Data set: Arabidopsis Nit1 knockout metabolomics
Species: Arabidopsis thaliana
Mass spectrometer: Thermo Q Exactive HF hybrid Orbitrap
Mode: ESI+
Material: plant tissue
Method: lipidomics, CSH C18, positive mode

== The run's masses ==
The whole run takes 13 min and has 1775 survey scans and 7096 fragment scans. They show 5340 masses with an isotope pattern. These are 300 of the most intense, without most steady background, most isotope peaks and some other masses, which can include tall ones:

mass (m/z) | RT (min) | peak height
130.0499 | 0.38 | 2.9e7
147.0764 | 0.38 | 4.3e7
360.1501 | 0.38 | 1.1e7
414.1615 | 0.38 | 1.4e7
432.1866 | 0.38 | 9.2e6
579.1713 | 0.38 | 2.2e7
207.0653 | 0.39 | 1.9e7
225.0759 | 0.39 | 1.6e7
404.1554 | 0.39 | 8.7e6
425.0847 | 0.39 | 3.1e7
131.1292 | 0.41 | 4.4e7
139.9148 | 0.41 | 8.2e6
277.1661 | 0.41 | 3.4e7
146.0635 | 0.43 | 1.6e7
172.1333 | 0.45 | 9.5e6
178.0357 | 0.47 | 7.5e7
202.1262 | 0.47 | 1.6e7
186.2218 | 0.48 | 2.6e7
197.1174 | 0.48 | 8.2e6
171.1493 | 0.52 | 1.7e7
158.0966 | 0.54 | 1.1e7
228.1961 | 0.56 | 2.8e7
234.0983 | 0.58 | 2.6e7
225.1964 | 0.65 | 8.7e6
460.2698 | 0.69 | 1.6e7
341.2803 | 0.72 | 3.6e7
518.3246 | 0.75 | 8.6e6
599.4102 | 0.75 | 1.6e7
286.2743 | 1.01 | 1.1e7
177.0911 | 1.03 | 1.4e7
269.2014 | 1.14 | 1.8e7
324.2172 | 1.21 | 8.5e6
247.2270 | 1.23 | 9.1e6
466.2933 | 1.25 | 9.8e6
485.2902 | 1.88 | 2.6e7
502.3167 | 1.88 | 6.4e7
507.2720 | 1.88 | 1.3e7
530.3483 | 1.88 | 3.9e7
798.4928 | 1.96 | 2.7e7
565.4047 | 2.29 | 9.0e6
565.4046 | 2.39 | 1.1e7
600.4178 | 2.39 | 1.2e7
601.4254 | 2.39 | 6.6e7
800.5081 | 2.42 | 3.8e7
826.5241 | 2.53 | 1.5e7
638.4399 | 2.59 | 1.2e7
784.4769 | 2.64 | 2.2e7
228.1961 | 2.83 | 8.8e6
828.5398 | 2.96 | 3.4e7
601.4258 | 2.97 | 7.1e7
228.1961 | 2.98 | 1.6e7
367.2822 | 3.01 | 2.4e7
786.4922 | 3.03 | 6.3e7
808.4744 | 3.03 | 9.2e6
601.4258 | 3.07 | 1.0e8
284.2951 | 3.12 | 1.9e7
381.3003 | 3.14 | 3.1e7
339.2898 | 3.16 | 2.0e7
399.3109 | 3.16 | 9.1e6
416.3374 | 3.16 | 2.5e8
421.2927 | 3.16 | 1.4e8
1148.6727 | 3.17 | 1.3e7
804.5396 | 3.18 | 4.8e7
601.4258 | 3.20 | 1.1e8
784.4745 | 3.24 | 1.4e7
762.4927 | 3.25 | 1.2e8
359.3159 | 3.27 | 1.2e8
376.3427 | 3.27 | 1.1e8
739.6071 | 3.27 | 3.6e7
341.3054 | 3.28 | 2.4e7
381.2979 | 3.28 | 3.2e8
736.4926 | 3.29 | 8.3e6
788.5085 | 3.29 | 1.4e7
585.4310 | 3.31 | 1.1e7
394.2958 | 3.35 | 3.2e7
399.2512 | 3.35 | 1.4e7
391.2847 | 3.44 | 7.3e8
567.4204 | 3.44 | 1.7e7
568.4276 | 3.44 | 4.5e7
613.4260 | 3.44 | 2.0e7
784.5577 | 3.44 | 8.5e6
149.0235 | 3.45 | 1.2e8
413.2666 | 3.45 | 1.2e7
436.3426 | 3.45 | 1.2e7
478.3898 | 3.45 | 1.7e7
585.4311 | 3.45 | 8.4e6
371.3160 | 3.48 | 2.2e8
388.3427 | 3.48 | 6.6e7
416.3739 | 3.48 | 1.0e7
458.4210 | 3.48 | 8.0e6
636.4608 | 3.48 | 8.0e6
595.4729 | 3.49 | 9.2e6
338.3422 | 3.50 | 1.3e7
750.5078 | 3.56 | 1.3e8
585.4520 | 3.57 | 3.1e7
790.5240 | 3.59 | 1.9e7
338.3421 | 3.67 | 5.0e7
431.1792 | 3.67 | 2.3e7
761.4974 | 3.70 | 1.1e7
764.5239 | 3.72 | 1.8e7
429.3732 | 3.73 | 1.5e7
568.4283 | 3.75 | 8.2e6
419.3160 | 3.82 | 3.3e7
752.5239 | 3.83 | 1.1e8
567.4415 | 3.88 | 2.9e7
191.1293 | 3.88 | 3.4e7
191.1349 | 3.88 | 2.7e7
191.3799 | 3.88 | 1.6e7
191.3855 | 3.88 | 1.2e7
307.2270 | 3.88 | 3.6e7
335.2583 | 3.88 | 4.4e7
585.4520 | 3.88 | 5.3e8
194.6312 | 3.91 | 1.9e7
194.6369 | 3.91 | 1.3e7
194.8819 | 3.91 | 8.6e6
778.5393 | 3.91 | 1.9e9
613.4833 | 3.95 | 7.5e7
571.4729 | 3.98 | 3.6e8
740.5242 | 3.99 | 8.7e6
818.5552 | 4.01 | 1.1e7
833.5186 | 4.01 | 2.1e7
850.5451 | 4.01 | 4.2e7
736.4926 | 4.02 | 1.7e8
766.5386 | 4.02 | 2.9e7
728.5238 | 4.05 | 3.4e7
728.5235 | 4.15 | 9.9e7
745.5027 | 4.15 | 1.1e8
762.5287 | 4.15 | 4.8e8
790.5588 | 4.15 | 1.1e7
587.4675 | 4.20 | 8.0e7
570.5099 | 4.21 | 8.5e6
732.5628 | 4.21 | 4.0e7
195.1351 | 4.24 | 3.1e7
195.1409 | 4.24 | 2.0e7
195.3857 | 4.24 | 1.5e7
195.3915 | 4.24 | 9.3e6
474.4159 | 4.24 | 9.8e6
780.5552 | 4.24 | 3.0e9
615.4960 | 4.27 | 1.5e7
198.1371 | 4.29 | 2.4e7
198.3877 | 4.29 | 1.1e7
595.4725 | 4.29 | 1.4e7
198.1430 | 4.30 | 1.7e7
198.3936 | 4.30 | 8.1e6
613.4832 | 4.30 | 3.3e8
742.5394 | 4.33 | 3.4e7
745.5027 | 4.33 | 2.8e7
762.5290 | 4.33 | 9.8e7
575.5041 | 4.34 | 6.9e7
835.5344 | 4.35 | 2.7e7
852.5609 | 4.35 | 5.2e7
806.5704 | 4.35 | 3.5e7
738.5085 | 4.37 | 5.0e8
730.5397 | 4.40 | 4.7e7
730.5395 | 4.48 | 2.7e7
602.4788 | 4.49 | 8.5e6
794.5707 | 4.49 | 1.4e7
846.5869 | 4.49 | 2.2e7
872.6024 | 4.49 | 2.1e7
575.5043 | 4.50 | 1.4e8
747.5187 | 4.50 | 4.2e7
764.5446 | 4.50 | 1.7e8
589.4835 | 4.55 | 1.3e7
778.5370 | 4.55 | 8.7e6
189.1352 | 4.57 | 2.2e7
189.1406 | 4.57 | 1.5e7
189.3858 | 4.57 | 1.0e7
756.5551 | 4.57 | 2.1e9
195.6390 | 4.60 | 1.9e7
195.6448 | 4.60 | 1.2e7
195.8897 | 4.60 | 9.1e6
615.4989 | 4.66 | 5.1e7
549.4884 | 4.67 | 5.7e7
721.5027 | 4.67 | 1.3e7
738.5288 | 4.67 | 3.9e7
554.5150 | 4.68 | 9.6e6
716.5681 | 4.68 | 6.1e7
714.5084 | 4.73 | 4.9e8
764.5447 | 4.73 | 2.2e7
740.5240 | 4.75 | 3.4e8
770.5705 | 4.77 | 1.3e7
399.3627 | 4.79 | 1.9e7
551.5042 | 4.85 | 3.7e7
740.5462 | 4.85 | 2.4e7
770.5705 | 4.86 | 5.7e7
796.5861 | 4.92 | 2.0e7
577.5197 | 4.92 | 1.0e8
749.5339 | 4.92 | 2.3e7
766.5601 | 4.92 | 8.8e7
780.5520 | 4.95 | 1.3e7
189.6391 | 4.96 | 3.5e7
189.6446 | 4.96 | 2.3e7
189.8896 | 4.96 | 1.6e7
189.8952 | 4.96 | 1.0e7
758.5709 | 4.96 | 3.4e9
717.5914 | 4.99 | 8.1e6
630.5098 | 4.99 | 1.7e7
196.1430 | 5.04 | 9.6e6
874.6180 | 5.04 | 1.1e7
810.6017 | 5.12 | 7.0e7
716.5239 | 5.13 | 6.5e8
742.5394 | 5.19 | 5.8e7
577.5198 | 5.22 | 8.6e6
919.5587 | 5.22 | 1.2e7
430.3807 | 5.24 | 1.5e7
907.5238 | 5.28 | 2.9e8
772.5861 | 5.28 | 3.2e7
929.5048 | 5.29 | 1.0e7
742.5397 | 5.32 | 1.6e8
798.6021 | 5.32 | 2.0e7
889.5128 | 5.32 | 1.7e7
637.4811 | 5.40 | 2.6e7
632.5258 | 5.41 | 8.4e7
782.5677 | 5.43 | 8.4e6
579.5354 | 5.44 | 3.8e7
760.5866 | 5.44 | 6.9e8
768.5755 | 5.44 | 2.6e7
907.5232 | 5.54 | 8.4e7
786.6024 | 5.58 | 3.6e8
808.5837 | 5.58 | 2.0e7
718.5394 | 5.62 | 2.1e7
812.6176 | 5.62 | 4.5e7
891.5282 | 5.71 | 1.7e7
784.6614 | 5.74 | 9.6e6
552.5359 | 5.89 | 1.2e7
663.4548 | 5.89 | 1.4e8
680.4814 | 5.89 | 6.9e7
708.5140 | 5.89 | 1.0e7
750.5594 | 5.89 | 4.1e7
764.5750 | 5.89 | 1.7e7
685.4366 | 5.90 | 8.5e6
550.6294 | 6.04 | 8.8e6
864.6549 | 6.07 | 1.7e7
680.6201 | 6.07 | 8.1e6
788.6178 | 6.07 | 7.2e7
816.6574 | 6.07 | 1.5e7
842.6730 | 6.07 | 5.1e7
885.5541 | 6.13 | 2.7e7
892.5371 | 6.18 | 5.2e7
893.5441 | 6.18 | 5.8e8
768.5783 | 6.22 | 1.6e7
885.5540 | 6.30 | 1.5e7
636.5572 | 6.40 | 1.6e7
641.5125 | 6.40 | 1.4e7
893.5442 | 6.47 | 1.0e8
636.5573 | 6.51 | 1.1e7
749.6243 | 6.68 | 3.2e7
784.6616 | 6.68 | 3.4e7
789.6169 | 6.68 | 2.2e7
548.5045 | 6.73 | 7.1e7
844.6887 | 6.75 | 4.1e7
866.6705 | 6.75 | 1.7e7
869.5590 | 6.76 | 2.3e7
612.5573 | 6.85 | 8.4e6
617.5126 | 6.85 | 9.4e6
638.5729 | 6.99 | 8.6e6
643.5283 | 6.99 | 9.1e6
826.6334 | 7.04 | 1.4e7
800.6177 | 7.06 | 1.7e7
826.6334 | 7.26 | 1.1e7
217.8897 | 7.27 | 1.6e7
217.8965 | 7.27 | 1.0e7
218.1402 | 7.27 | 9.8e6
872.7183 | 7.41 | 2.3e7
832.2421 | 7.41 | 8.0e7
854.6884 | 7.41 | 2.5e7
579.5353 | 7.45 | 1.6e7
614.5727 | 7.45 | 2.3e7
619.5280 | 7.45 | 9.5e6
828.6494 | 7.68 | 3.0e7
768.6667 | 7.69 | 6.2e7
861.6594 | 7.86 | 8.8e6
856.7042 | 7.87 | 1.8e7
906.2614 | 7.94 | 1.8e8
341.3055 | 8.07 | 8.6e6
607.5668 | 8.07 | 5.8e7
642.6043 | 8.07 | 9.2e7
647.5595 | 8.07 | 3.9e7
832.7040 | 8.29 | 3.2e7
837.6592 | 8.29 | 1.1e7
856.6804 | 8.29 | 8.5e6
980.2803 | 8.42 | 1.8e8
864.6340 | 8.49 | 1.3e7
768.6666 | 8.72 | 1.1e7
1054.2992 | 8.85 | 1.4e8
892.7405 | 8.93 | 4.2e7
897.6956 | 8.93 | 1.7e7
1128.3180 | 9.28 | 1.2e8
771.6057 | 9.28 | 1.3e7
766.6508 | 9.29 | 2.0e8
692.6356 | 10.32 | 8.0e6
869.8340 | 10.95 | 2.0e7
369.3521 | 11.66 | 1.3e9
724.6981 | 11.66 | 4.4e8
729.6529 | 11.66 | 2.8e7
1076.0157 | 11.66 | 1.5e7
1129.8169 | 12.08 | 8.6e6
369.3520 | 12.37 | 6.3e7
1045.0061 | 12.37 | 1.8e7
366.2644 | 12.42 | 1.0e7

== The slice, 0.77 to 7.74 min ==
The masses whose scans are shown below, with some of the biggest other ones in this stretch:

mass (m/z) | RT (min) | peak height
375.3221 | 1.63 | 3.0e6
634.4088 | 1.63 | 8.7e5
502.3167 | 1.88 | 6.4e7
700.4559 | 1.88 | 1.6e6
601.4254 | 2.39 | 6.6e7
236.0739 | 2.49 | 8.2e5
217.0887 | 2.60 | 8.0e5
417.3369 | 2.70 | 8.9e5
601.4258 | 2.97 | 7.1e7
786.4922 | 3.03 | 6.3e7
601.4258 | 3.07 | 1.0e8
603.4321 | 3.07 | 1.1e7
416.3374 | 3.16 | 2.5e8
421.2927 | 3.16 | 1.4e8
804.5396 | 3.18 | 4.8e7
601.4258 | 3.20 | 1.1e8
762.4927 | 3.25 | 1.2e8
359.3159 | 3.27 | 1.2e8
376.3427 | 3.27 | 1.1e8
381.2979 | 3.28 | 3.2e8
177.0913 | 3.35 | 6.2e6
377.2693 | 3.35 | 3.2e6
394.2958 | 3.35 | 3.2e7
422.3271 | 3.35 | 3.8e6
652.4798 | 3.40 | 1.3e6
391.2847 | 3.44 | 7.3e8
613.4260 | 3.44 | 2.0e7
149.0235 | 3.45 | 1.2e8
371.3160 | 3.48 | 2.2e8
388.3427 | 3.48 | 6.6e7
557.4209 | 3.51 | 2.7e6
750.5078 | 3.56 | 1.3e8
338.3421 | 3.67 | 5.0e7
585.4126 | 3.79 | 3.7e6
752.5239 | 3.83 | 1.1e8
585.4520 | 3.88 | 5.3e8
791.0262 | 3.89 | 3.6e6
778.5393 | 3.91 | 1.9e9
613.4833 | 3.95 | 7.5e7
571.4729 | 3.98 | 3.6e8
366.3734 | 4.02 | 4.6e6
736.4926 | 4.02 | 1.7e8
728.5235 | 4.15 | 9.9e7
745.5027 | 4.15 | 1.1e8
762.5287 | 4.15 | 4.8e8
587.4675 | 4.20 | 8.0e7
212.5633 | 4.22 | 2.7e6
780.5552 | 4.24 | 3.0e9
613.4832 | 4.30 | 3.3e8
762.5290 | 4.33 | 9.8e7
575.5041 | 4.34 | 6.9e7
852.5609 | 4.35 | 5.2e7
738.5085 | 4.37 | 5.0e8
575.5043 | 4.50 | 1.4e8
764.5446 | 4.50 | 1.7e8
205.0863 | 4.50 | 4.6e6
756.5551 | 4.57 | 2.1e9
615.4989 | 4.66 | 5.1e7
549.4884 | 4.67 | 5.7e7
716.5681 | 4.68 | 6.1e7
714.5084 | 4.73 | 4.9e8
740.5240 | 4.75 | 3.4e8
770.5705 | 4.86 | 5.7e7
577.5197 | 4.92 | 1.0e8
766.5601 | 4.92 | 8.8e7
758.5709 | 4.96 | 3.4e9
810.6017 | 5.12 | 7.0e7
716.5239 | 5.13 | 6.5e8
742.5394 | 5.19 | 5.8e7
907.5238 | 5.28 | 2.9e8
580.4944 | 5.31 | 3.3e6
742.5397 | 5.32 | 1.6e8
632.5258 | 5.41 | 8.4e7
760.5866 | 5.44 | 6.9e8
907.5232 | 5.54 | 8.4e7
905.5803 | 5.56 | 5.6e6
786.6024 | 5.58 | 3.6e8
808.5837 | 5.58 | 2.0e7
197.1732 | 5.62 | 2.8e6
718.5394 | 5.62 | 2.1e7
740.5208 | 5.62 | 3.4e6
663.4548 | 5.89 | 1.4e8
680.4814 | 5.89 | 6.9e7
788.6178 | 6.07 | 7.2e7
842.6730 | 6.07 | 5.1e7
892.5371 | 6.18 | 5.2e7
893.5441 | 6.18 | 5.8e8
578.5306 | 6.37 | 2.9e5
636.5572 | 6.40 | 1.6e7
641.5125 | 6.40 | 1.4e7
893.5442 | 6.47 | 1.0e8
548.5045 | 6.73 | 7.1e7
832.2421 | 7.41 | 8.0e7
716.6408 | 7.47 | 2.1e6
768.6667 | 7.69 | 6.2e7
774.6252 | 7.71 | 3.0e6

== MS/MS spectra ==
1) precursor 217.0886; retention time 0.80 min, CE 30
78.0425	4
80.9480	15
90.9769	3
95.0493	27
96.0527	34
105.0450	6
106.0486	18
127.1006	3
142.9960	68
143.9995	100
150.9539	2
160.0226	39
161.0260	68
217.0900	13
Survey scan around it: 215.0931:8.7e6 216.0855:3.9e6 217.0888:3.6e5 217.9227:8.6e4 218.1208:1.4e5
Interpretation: Precursor loses C4H8 to 161.0260. Small ions: 95.0493 C6H7O+.

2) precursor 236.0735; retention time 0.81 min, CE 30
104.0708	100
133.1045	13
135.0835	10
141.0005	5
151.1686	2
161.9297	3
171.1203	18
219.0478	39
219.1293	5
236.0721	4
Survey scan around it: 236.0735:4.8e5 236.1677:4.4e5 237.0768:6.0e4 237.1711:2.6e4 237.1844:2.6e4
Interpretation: Precursor loses NH3 to 219.0478. Small ions: 104.0708 C4H10NO2+.

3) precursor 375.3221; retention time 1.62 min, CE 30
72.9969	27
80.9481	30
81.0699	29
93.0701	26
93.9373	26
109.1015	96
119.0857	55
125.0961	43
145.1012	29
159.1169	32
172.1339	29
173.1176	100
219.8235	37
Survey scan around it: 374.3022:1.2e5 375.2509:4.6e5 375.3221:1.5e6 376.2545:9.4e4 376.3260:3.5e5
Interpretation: Precursor ion composition C20H43N2O4+; no structure assigned.
Peaks: m/z 81.0699 C6H9+; m/z 93.0701 C7H9+; m/z 109.1015 C8H13+; m/z 119.0857 C9H11+; m/z 125.0961 C8H13O+; m/z 145.1012 C11H13+; m/z 159.1169 C12H15+; m/z 172.1339 C9H18NO2+; m/z 173.1176 C9H17O3+

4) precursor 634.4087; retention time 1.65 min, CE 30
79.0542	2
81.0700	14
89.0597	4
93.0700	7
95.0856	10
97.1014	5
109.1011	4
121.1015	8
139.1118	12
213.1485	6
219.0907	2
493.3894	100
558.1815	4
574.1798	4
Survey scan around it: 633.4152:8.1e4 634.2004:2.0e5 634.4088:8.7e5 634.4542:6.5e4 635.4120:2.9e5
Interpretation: Ion formula C32H61NO9P+; adduct and structure open. (p = 0.98).
Peaks: m/z 81.0700 C6H9+; m/z 93.0700 C7H9+; m/z 95.0856 C7H11+; m/z 97.1014 C7H13+; m/z 109.1011 C8H13+; m/z 121.1015 C9H13+; m/z 139.1118 C9H15O+; m/z 213.1485 C12H21O3+; m/z 493.3894 C30H53O5+

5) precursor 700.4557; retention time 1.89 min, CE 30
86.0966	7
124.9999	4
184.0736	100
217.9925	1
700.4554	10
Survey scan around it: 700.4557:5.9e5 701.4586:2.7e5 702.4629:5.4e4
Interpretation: Best ion formula, uncertain: C35H68NNaO9P+. Another ion of the same compound would help confirm this. (p = 0.78).
Peaks: m/z 86.0966 C5H12N+; m/z 700.4554 C35H68NNaO9P+ (precursor)

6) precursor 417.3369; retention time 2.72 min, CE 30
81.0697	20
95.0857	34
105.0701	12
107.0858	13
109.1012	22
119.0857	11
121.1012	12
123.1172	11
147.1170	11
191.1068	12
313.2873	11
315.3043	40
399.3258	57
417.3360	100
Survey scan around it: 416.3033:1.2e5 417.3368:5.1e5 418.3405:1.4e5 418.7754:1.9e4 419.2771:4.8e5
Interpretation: Ion formula C27H45O3+; adduct and structure open. (p = 1.00).
Peaks: m/z 81.0697 C6H9+; m/z 95.0857 C7H11+; m/z 105.0701 C8H9+; m/z 107.0858 C8H11+; m/z 109.1012 C8H13+; m/z 119.0857 C9H11+; m/z 121.1012 C9H13+; m/z 123.1172 C9H15+; m/z 147.1170 C11H15+; m/z 191.1068 C12H15O2+; m/z 315.3043 C23H39+; m/z 399.3258 C27H43O2+ (loss of H2O); m/z 417.3360 C27H45O3+ (precursor)

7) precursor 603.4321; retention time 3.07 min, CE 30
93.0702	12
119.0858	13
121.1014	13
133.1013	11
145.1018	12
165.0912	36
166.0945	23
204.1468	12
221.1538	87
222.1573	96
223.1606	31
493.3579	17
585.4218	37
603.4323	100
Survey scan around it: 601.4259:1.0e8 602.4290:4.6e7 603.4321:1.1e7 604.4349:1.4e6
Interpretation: Precursor loses H2O to 585.4218. Small ions: 165.0912 C10H13O2+, 145.1018 C11H13+, 133.1013 C10H13+, 121.1014 C9H13+, 119.0858 C9H11+, 93.0702 C7H9+.

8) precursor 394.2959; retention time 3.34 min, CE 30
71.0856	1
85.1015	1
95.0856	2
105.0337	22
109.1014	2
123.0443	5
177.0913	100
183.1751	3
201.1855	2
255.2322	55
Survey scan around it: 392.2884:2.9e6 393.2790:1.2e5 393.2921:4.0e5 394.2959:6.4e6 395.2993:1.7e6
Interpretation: Ion formula C23H40NO4+; adduct and structure open. (p = 1.00). Likely class: Benzene and substituted derivatives.
Peaks: m/z 105.0337 C7H5O+; m/z 123.0443 C7H7O2+; m/z 177.0913 C11H13O2+; m/z 255.2322 C16H31O2+

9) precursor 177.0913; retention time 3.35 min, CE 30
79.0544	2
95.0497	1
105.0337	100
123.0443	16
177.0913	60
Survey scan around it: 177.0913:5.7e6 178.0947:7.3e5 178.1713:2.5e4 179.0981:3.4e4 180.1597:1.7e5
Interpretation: Comes out with scan 8, which has this ion among its fragments, so it may be a piece formed before the scan. Going by this scan only: Ion formula C11H13O2+; adduct and structure open. (p = 0.99).
Peaks: m/z 105.0337 C7H5O+ (loss of C4H8O); m/z 123.0443 C7H7O2+ (loss of C4H6); m/z 177.0913 C11H13O2+ (precursor)

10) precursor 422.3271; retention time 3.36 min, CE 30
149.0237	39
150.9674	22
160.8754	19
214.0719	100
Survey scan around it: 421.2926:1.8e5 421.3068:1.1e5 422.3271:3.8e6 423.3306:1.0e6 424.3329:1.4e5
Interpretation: Best ion formula, uncertain: C25H44NO4+. Another ion of the same compound would help confirm this.

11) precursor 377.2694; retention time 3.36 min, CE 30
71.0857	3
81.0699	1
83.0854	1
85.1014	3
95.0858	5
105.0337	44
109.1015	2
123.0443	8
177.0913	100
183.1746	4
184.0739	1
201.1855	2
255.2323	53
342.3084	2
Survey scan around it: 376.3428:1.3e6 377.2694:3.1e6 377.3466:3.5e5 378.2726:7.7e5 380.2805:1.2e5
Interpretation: Comes out with scan 8, and together they fit one molecule, C23H36O4, as [M+NH4]+ there and [M+H]+ here. So this ion is probably C23H37O4+.
Peaks: m/z 95.0858 C7H11+; m/z 105.0337 C7H5O+; m/z 123.0443 C7H7O2+; m/z 177.0913 C11H13O2+; m/z 255.2323 C16H31O2+

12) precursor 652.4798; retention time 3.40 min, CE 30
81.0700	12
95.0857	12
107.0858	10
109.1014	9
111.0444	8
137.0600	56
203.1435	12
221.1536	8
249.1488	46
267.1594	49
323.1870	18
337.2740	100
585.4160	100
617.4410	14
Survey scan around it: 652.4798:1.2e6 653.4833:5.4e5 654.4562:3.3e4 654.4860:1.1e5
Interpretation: Likely formula C37H62O8 ([M+NH4]+, ion C37H66NO8+). (p = 0.95).
Peaks: m/z 81.0700 C6H9+; m/z 95.0857 C7H11+; m/z 107.0858 C8H11+; m/z 109.1014 C8H13+; m/z 111.0444 C6H7O2+; m/z 137.0600 C8H9O2+; m/z 203.1435 C14H19O+; m/z 221.1536 C14H21O2+; m/z 249.1488 C15H21O3+; m/z 267.1594 C15H23O4+; m/z 337.2740 C21H37O3+; m/z 585.4160 C36H57O6+; m/z 617.4410 C37H61O7+ (loss of H2O + NH3)

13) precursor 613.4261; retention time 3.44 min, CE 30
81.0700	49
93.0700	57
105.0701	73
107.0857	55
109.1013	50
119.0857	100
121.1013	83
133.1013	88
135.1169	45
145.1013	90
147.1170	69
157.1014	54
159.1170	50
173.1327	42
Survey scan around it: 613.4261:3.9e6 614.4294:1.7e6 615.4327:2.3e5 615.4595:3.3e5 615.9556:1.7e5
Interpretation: Best ion formula, uncertain: C41H57O4+. (p = 0.72).
Peaks: m/z 81.0700 C6H9+; m/z 93.0700 C7H9+; m/z 105.0701 C8H9+; m/z 107.0857 C8H11+; m/z 109.1013 C8H13+; m/z 119.0857 C9H11+; m/z 121.1013 C9H13+; m/z 133.1013 C10H13+; m/z 135.1169 C10H15+; m/z 145.1013 C11H13+; m/z 147.1170 C11H15+; m/z 157.1014 C12H13+; m/z 159.1170 C12H15+; m/z 173.1327 C13H17+

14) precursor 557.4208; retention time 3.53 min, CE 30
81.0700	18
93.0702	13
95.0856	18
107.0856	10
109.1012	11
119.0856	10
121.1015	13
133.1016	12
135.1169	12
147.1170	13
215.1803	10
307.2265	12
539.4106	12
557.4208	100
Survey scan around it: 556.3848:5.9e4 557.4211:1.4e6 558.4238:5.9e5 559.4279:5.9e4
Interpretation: Ion formula C35H57O5+; adduct and structure open. (p = 0.98).
Peaks: m/z 81.0700 C6H9+; m/z 93.0702 C7H9+; m/z 95.0856 C7H11+; m/z 107.0856 C8H11+; m/z 109.1012 C8H13+; m/z 119.0856 C9H11+; m/z 121.1015 C9H13+; m/z 133.1016 C10H13+; m/z 135.1169 C10H15+; m/z 147.1170 C11H15+; m/z 215.1803 C16H23+; m/z 307.2265 C19H31O3+; m/z 539.4106 C35H55O4+ (loss of H2O); m/z 557.4208 C35H57O5+ (precursor)

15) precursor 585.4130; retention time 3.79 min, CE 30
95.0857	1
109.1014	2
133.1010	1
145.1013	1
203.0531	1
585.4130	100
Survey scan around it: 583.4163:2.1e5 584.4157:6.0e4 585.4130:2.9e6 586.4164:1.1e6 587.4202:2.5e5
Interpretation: Best ion formula, uncertain: C34H58NaO6+. (p = 0.53).
Peaks: m/z 95.0857 C7H11+; m/z 109.1014 C8H13+; m/z 133.1010 C10H13+; m/z 145.1013 C11H13+; m/z 203.0531 C6H12NaO6+; m/z 585.4130 C34H58NaO6+ (precursor)
Candidates for C34H58O6 [M+Na]+, with the chance of each: CC(=O)OCC12CCC(C)(C)CC1C(O)C(C)(C1(C)CCC3C(C)(C)C(OC(C)=O)CCC3(C)C1CCO)CC2 (37%); not listed (63%)

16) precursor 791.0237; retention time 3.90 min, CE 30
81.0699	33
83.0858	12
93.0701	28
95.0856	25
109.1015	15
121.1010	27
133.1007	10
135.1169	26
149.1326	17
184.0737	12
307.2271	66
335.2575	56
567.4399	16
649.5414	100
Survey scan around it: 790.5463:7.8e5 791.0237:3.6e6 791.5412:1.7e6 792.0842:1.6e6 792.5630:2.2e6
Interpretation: Small ions: 149.1326 C11H17+, 135.1169 C10H15+, 121.1010 C9H13+, 109.1015 C8H13+, 95.0856 C7H11+, 93.0701 C7H9+, 83.0858 C6H11+, 81.0699 C6H9+.

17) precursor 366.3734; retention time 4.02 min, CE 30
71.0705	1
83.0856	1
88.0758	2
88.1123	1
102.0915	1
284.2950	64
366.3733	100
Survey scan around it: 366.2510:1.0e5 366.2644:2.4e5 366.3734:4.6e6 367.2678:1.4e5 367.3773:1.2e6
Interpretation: Likely formula C24H47NO ([M+H]+, ion C24H48NO+). (p = 0.82).
Peaks: m/z 284.2950 C18H38NO+ (loss of C6H10); m/z 366.3733 C24H48NO+ (precursor)
Candidates for C24H47NO [M+H]+, with the chance of each: N-cyclohexyloctadecanamide, CCCCCCCCCCCCCCCCCC(=O)NC1CCCCC1 (46%); not listed (54%)

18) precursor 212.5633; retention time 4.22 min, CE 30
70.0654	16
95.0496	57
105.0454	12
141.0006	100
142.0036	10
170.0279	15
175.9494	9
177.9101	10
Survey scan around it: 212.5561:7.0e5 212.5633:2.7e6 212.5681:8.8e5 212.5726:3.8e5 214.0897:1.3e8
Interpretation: Not annotated.

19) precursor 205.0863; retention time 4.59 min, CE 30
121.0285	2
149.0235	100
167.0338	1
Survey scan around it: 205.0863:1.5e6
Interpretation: Ion formula C12H13O3+; adduct and structure open. (p = 0.98).
Peaks: m/z 149.0235 C8H5O3+ (loss of C4H8)

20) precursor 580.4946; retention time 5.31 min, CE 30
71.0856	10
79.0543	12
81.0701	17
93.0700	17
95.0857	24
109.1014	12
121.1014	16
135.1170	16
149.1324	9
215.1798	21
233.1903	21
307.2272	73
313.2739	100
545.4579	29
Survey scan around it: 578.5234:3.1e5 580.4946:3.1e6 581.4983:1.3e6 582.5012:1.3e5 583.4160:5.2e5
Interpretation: [M+NH4]+ of DG 16:0_16:3, C35H62O5 (rule-based lipid annotation).
Peaks: m/z 71.0856 C5H11+; m/z 79.0543 C6H7+; m/z 81.0701 C6H9+; m/z 93.0700 C7H9+; m/z 95.0857 C7H11+; m/z 109.1014 C8H13+; m/z 121.1014 C9H13+; m/z 135.1170 C10H15+; m/z 149.1324 C11H17+; m/z 215.1798 C16H23+; m/z 233.1903 C16H25O+; m/z 307.2272 C19H31O3+; m/z 313.2739 C19H37O3+; m/z 545.4579 C35H61O4+ (loss of H2O + NH3)

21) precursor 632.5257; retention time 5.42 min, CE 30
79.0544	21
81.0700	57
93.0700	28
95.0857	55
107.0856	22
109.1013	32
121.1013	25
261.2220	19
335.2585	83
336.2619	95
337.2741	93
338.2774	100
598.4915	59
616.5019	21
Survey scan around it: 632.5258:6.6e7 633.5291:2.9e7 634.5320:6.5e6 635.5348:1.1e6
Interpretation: Ion formula C39H70NO5+; adduct and structure open. (p = 0.99).
Peaks: m/z 79.0544 C6H7+; m/z 81.0700 C6H9+; m/z 93.0700 C7H9+; m/z 95.0857 C7H11+; m/z 107.0856 C8H11+; m/z 109.1013 C8H13+; m/z 121.1013 C9H13+; m/z 261.2220 C18H29O+; m/z 335.2585 C21H35O3+; m/z 337.2741 C21H37O3+

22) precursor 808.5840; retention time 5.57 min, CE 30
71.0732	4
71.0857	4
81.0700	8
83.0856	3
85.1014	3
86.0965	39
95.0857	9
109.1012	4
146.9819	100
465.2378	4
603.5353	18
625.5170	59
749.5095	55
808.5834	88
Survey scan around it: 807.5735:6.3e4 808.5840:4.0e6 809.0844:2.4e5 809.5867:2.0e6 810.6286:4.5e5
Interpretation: Likely formula C44H84NO8P ([M+Na]+, ion C44H84NNaO8P+). (p = 0.72).
Peaks: m/z 81.0700 C6H9+; m/z 86.0965 C5H12N+; m/z 95.0857 C7H11+; m/z 109.1012 C8H13+; m/z 146.9819 C2H5NaO4P+; m/z 603.5353 C39H71O4+; m/z 749.5095 C41H75NaO8P+ (loss of C3H9N); m/z 808.5834 C44H84NNaO8P+ (precursor)

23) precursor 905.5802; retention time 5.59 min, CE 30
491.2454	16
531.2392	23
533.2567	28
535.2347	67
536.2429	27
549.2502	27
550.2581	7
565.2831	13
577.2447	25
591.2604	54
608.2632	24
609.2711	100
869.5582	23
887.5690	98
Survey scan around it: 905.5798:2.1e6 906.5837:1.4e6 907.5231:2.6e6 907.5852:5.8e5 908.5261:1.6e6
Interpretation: Best ion formula, uncertain: C55H77N4O7+. (p = 0.52).
Peaks: m/z 491.2454 C31H31N4O2+; m/z 535.2347 C32H31N4O4+; m/z 536.2429 C34H34NO5+; m/z 549.2502 C33H33N4O4+; m/z 577.2447 C34H33N4O5+; m/z 591.2604 C35H35N4O5+; m/z 609.2711 C35H37N4O6+; m/z 869.5582 C55H73N4O5+ (loss of 2 H2O); m/z 887.5690 C55H75N4O6+ (loss of H2O)

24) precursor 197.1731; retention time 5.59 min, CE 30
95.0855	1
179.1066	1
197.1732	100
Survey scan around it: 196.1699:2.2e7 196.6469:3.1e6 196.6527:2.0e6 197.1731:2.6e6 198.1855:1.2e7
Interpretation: Ion formula C12H22NO+; adduct and structure open. The selected precursor is its M+1 isotope peak. The spectrum may be mixed.

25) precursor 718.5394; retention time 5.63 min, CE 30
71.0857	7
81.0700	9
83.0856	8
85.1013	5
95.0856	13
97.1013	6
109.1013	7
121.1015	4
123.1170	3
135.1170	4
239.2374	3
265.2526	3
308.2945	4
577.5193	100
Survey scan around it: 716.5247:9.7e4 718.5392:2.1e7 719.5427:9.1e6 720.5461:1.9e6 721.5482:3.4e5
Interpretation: phosphatidylethanolamine; PE 34:1; C39H76NO8P; [M+H]+.
Peaks: m/z 71.0857 C5H11+; m/z 81.0700 C6H9+; m/z 83.0856 C6H11+; m/z 85.1013 C6H13+; m/z 95.0856 C7H11+; m/z 97.1013 C7H13+; m/z 109.1013 C8H13+; m/z 121.1015 C9H13+; m/z 308.2945 C20H38NO+; m/z 577.5193 C37H69O4+

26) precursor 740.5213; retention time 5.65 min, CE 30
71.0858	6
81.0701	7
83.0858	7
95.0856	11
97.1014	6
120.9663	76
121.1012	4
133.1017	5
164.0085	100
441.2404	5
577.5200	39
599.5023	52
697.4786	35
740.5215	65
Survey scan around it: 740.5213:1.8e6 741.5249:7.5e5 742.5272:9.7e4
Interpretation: Comes out with scan 25, and the two masses fit one molecule, C39H76NO8P, as [M+H]+ there and [M+Na]+ here. So this ion is probably C39H76NNaO8P+.
Peaks: m/z 71.0858 C5H11+; m/z 81.0701 C6H9+; m/z 83.0858 C6H11+; m/z 95.0856 C7H11+; m/z 97.1014 C7H13+; m/z 121.1012 C9H13+; m/z 133.1017 C10H13+; m/z 164.0085 C2H8NNaO4P+; m/z 577.5200 C37H69O4+; m/z 599.5023 C37H68NaO4+; m/z 697.4786 C37H71NaO8P+ (loss of C2H5N); m/z 740.5215 C39H76NNaO8P+ (precursor)

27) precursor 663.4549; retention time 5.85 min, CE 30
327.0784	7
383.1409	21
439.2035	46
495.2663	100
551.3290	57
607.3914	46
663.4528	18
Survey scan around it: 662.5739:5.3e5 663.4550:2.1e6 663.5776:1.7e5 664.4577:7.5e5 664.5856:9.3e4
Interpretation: C42H63O4P, seen as [M+H]+. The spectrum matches Tris(2,4-di-tert-butylphenyl)phosphate, CC(C)(C)c1ccc(OP(=O)(Oc2ccc(C(C)(C)C)cc2C(C)(C)C)Oc2ccc(C(C)(C)C)cc2C(C)(C)C)c(C(C)(C)C)c1 (MSI level 2).
Peaks: m/z 383.1409 C22H24O4P+; m/z 439.2035 C26H32O4P+; m/z 495.2663 C30H40O4P+; m/z 551.3290 C34H48O4P+; m/z 607.3914 C38H56O4P+ (loss of C4H8); m/z 663.4528 C42H64O4P+ (precursor)

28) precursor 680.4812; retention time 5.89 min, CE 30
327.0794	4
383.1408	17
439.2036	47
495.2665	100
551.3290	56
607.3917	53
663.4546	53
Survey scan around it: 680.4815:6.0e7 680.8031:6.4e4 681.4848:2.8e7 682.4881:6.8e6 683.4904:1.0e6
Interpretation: Elutes with scan 27, and together they fit one molecule, C42H63O4P, as [M+H]+ there and [M+NH4]+ here. So this ion is probably C42H67NO4P+.
Peaks: m/z 383.1408 C22H24O4P+; m/z 439.2036 C26H32O4P+; m/z 495.2665 C30H40O4P+; m/z 551.3290 C34H48O4P+; m/z 607.3917 C38H56O4P+ (loss of C4H11N); m/z 663.4546 C42H64O4P+ (loss of NH3)

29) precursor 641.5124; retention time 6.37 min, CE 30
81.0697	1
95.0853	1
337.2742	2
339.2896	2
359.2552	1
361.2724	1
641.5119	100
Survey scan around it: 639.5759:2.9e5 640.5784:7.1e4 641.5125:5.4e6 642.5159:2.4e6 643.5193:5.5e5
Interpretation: Likely formula C39H70O5 ([M+Na]+, ion C39H70NaO5+). (p = 0.94).
Peaks: m/z 81.0697 C6H9+; m/z 95.0853 C7H11+; m/z 337.2742 C21H37O3+; m/z 339.2896 C21H39O3+; m/z 359.2552 C21H36NaO3+; m/z 361.2724 C21H38NaO3+; m/z 641.5119 C39H70NaO5+ (precursor)

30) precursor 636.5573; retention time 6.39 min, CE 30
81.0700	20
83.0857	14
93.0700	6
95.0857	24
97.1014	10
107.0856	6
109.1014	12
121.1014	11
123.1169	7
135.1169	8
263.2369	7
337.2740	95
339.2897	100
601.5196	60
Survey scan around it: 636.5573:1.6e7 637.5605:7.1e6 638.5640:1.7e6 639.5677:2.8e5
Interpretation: Appears at about the same time as scan 29, and the two masses fit one molecule, C39H70O5, as [M+Na]+ there and [M+NH4]+ here. DG 18:1_18:2, C39H70O5, [M+NH4]+; diacylglycerol by its class-specific fragments.
Peaks: m/z 81.0700 C6H9+; m/z 83.0857 C6H11+; m/z 93.0700 C7H9+; m/z 95.0857 C7H11+; m/z 97.1014 C7H13+; m/z 107.0856 C8H11+; m/z 109.1014 C8H13+; m/z 121.1014 C9H13+; m/z 123.1169 C9H15+; m/z 135.1169 C10H15+; m/z 263.2369 C18H31O+; m/z 337.2740 C21H37O3+; m/z 339.2897 C21H39O3+; m/z 601.5196 C39H69O4+ (loss of H2O + NH3)

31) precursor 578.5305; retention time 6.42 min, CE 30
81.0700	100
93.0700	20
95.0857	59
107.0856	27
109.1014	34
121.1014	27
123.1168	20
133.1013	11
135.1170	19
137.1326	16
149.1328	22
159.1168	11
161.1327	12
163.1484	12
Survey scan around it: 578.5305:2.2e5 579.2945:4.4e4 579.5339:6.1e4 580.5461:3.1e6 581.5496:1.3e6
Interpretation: Best ion formula, uncertain: C40H68NO+. (p = 0.69).
Peaks: m/z 81.0700 C6H9+; m/z 93.0700 C7H9+; m/z 95.0857 C7H11+; m/z 107.0856 C8H11+; m/z 109.1014 C8H13+; m/z 121.1014 C9H13+; m/z 123.1168 C9H15+; m/z 133.1013 C10H13+; m/z 135.1170 C10H15+; m/z 137.1326 C10H17+; m/z 149.1328 C11H17+; m/z 159.1168 C12H15+; m/z 161.1327 C12H17+; m/z 163.1484 C12H19+

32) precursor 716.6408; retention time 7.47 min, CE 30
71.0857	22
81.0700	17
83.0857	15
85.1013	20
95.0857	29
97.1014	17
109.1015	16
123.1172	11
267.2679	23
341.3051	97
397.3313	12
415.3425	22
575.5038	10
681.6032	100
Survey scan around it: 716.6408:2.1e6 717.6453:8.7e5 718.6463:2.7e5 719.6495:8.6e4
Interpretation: Ion formula C42H86NO7+; adduct and structure open. (p = 0.99). Likely class: Glycerolipids.
Peaks: m/z 71.0857 C5H11+; m/z 81.0700 C6H9+; m/z 83.0857 C6H11+; m/z 85.1013 C6H13+; m/z 95.0857 C7H11+; m/z 97.1014 C7H13+; m/z 109.1015 C8H13+; m/z 123.1172 C9H15+; m/z 267.2679 C18H35O+; m/z 341.3051 C21H41O3+; m/z 415.3425 C24H47O5+; m/z 681.6032 C42H81O6+ (loss of H2O + NH3)

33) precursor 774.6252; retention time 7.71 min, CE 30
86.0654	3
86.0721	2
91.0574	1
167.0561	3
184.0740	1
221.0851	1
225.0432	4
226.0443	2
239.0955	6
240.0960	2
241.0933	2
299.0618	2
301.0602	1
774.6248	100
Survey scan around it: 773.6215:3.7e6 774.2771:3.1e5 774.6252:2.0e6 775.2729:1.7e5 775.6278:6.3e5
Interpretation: Small ions: 167.0561 C6H7N4O2+.

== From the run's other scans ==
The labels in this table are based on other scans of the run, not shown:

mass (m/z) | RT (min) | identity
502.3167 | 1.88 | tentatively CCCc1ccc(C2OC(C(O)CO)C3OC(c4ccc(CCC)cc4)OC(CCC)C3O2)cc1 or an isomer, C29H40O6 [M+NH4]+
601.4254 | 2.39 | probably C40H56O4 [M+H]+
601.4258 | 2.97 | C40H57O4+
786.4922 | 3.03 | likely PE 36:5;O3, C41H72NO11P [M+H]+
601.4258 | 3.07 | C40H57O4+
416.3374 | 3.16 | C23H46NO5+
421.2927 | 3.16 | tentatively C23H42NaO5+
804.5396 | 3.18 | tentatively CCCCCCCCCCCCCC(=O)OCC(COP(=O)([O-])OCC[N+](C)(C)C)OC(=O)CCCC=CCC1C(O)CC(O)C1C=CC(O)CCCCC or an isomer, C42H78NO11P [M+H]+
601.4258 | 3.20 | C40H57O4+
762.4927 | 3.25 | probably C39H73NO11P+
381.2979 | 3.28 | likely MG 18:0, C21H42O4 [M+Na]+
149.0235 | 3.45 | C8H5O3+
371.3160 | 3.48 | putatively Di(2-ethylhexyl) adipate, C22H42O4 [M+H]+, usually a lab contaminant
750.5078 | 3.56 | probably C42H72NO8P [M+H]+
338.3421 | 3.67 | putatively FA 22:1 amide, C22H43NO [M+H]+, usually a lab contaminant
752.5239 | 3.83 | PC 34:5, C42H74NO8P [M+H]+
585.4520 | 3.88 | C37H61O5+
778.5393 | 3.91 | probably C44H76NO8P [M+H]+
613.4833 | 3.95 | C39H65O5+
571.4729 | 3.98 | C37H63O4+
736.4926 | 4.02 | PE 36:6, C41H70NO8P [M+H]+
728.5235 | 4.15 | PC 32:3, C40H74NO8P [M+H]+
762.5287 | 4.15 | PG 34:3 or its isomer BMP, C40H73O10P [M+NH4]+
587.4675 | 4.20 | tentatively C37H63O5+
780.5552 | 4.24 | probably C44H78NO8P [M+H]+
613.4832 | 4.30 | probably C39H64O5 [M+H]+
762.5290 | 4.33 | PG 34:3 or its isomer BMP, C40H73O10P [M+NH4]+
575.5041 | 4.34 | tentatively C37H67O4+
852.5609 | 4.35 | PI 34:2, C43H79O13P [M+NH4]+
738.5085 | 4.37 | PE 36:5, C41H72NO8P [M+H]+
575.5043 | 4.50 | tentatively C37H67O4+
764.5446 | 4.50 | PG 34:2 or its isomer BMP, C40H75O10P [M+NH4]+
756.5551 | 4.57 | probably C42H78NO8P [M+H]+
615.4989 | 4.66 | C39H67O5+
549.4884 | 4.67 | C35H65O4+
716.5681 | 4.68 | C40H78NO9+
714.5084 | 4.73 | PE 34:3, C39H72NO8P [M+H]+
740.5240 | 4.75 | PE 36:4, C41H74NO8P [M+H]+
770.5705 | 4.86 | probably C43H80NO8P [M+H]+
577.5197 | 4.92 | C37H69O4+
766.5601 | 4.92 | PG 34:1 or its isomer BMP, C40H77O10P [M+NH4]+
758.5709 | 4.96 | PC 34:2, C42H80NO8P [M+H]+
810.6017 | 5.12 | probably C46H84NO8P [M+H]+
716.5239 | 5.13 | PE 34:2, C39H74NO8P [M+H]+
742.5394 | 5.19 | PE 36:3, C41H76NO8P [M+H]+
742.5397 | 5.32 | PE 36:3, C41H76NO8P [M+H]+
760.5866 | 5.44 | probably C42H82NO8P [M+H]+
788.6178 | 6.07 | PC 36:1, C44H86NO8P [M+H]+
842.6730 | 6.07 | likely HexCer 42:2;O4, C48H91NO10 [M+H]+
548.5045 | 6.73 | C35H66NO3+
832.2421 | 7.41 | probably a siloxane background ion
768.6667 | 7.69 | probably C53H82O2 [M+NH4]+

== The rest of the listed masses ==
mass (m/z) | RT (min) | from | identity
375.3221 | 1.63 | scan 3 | C20H43N2O4+
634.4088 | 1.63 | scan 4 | C32H61NO9P+
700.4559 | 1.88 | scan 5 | tentatively C35H68NNaO9P+
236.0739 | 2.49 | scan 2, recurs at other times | unassigned (perhaps background, or a peak's tail)
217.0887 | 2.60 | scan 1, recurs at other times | unassigned (perhaps background, or a peak's tail)
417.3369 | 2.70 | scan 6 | C27H45O3+
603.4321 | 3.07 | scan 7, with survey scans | probably an isotope peak of 601.4258
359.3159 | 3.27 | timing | probably [M+H]+ of the molecule that gives 381.2979 (likely MG 18:0)
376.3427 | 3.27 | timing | probably [M+NH4]+ of the molecule that gives 381.2979 (likely MG 18:0)
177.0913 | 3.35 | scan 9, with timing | C11H13O2+, probably an in-source fragment of the molecule that gives 394.2958 (C23H40NO4+)
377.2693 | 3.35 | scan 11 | tentatively C23H37O4+
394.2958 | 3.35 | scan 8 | C23H40NO4+
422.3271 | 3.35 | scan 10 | tentatively C25H44NO4+
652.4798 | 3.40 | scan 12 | probably C37H62O8 [M+NH4]+
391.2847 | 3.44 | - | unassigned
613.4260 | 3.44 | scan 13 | tentatively C41H57O4+
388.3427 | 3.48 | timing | probably [M+NH4]+ of the molecule that gives 371.3160 (putatively Di(2-ethylhexyl) adipate), usually a lab contaminant
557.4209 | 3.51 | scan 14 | C35H57O5+
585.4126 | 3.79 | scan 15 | tentatively C34H58NaO6+
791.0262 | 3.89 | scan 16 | unassigned
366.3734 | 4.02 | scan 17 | probably C24H47NO [M+H]+
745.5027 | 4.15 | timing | probably [M+H]+ of the molecule that gives 762.5287 (PG 34:3 or its isomer BMP)
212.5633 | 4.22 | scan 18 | unassigned
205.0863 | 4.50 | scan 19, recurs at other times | C12H13O3+ (perhaps background, or a peak's tail)
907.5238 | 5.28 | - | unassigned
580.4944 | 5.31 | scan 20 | DG 16:0_16:3, C35H62O5 [M+NH4]+
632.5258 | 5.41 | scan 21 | C39H70NO5+
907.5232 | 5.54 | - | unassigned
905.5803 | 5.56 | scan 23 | tentatively C55H77N4O7+
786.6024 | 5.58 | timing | probably [M+H]+ of the molecule that gives 808.5837 (C44H84NO8P)
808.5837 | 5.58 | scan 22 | probably C44H84NO8P [M+Na]+
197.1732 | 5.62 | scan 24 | perhaps an isotope peak of C12H22NO+
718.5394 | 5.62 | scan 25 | PE 34:1, C39H76NO8P [M+H]+
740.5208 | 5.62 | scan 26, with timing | probably [M+Na]+ of the molecule that gives 718.5394 (PE 34:1)
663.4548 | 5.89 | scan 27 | putatively Tris(2,4-di-tert-butylphenyl)phosphate, C42H63O4P [M+H]+, usually a lab contaminant
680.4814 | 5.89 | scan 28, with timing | probably [M+NH4]+ of the molecule that gives 663.4548 (putatively Tris(2,4-di-tert-butylphenyl)phosphate), usually a lab contaminant
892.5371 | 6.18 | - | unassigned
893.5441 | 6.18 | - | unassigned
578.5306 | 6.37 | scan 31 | tentatively C40H68NO+
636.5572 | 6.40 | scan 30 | DG 18:1_18:2, C39H70O5 [M+NH4]+
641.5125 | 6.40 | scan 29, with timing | probably [M+Na]+ of the molecule that gives 636.5572 (DG 18:1_18:2)
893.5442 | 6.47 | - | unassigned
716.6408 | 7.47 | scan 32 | C42H86NO7+
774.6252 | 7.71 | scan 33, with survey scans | probably an isotope peak of 773.6216

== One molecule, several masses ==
- At 3.28 min, 3 masses probably come from one molecule, likely MG 18:0 (C21H42O4): 381.2979 [M+Na]+, 359.3159 [M+H]+ and 376.3427 [M+NH4]+.
- At 3.48 min, 2 masses probably come from one molecule, putatively Di(2-ethylhexyl) adipate (C22H42O4), usually a lab contaminant: 371.3160 [M+H]+ and 388.3427 [M+NH4]+.
- At 4.15 min, 2 masses probably come from one molecule, PG 34:3 or its isomer BMP (C40H73O10P): 762.5287 [M+NH4]+ and 745.5027 [M+H]+.
- At 5.58 min, 2 masses probably come from one molecule, C44H84NO8P: 808.5837 [M+Na]+ and 786.6024 [M+H]+.
- At 5.62 min, 2 masses probably come from one molecule, PE 34:1 (C39H76NO8P): 718.5394 [M+H]+ and 740.5208 [M+Na]+.
- At 5.89 min, 2 masses probably come from one molecule, putatively Tris(2,4-di-tert-butylphenyl)phosphate (C42H63O4P), usually a lab contaminant: 663.4548 [M+H]+ and 680.4814 [M+NH4]+.
- At 6.40 min, 2 masses probably come from one molecule, DG 18:1_18:2 (C39H70O5): 636.5572 [M+NH4]+ and 641.5125 [M+Na]+.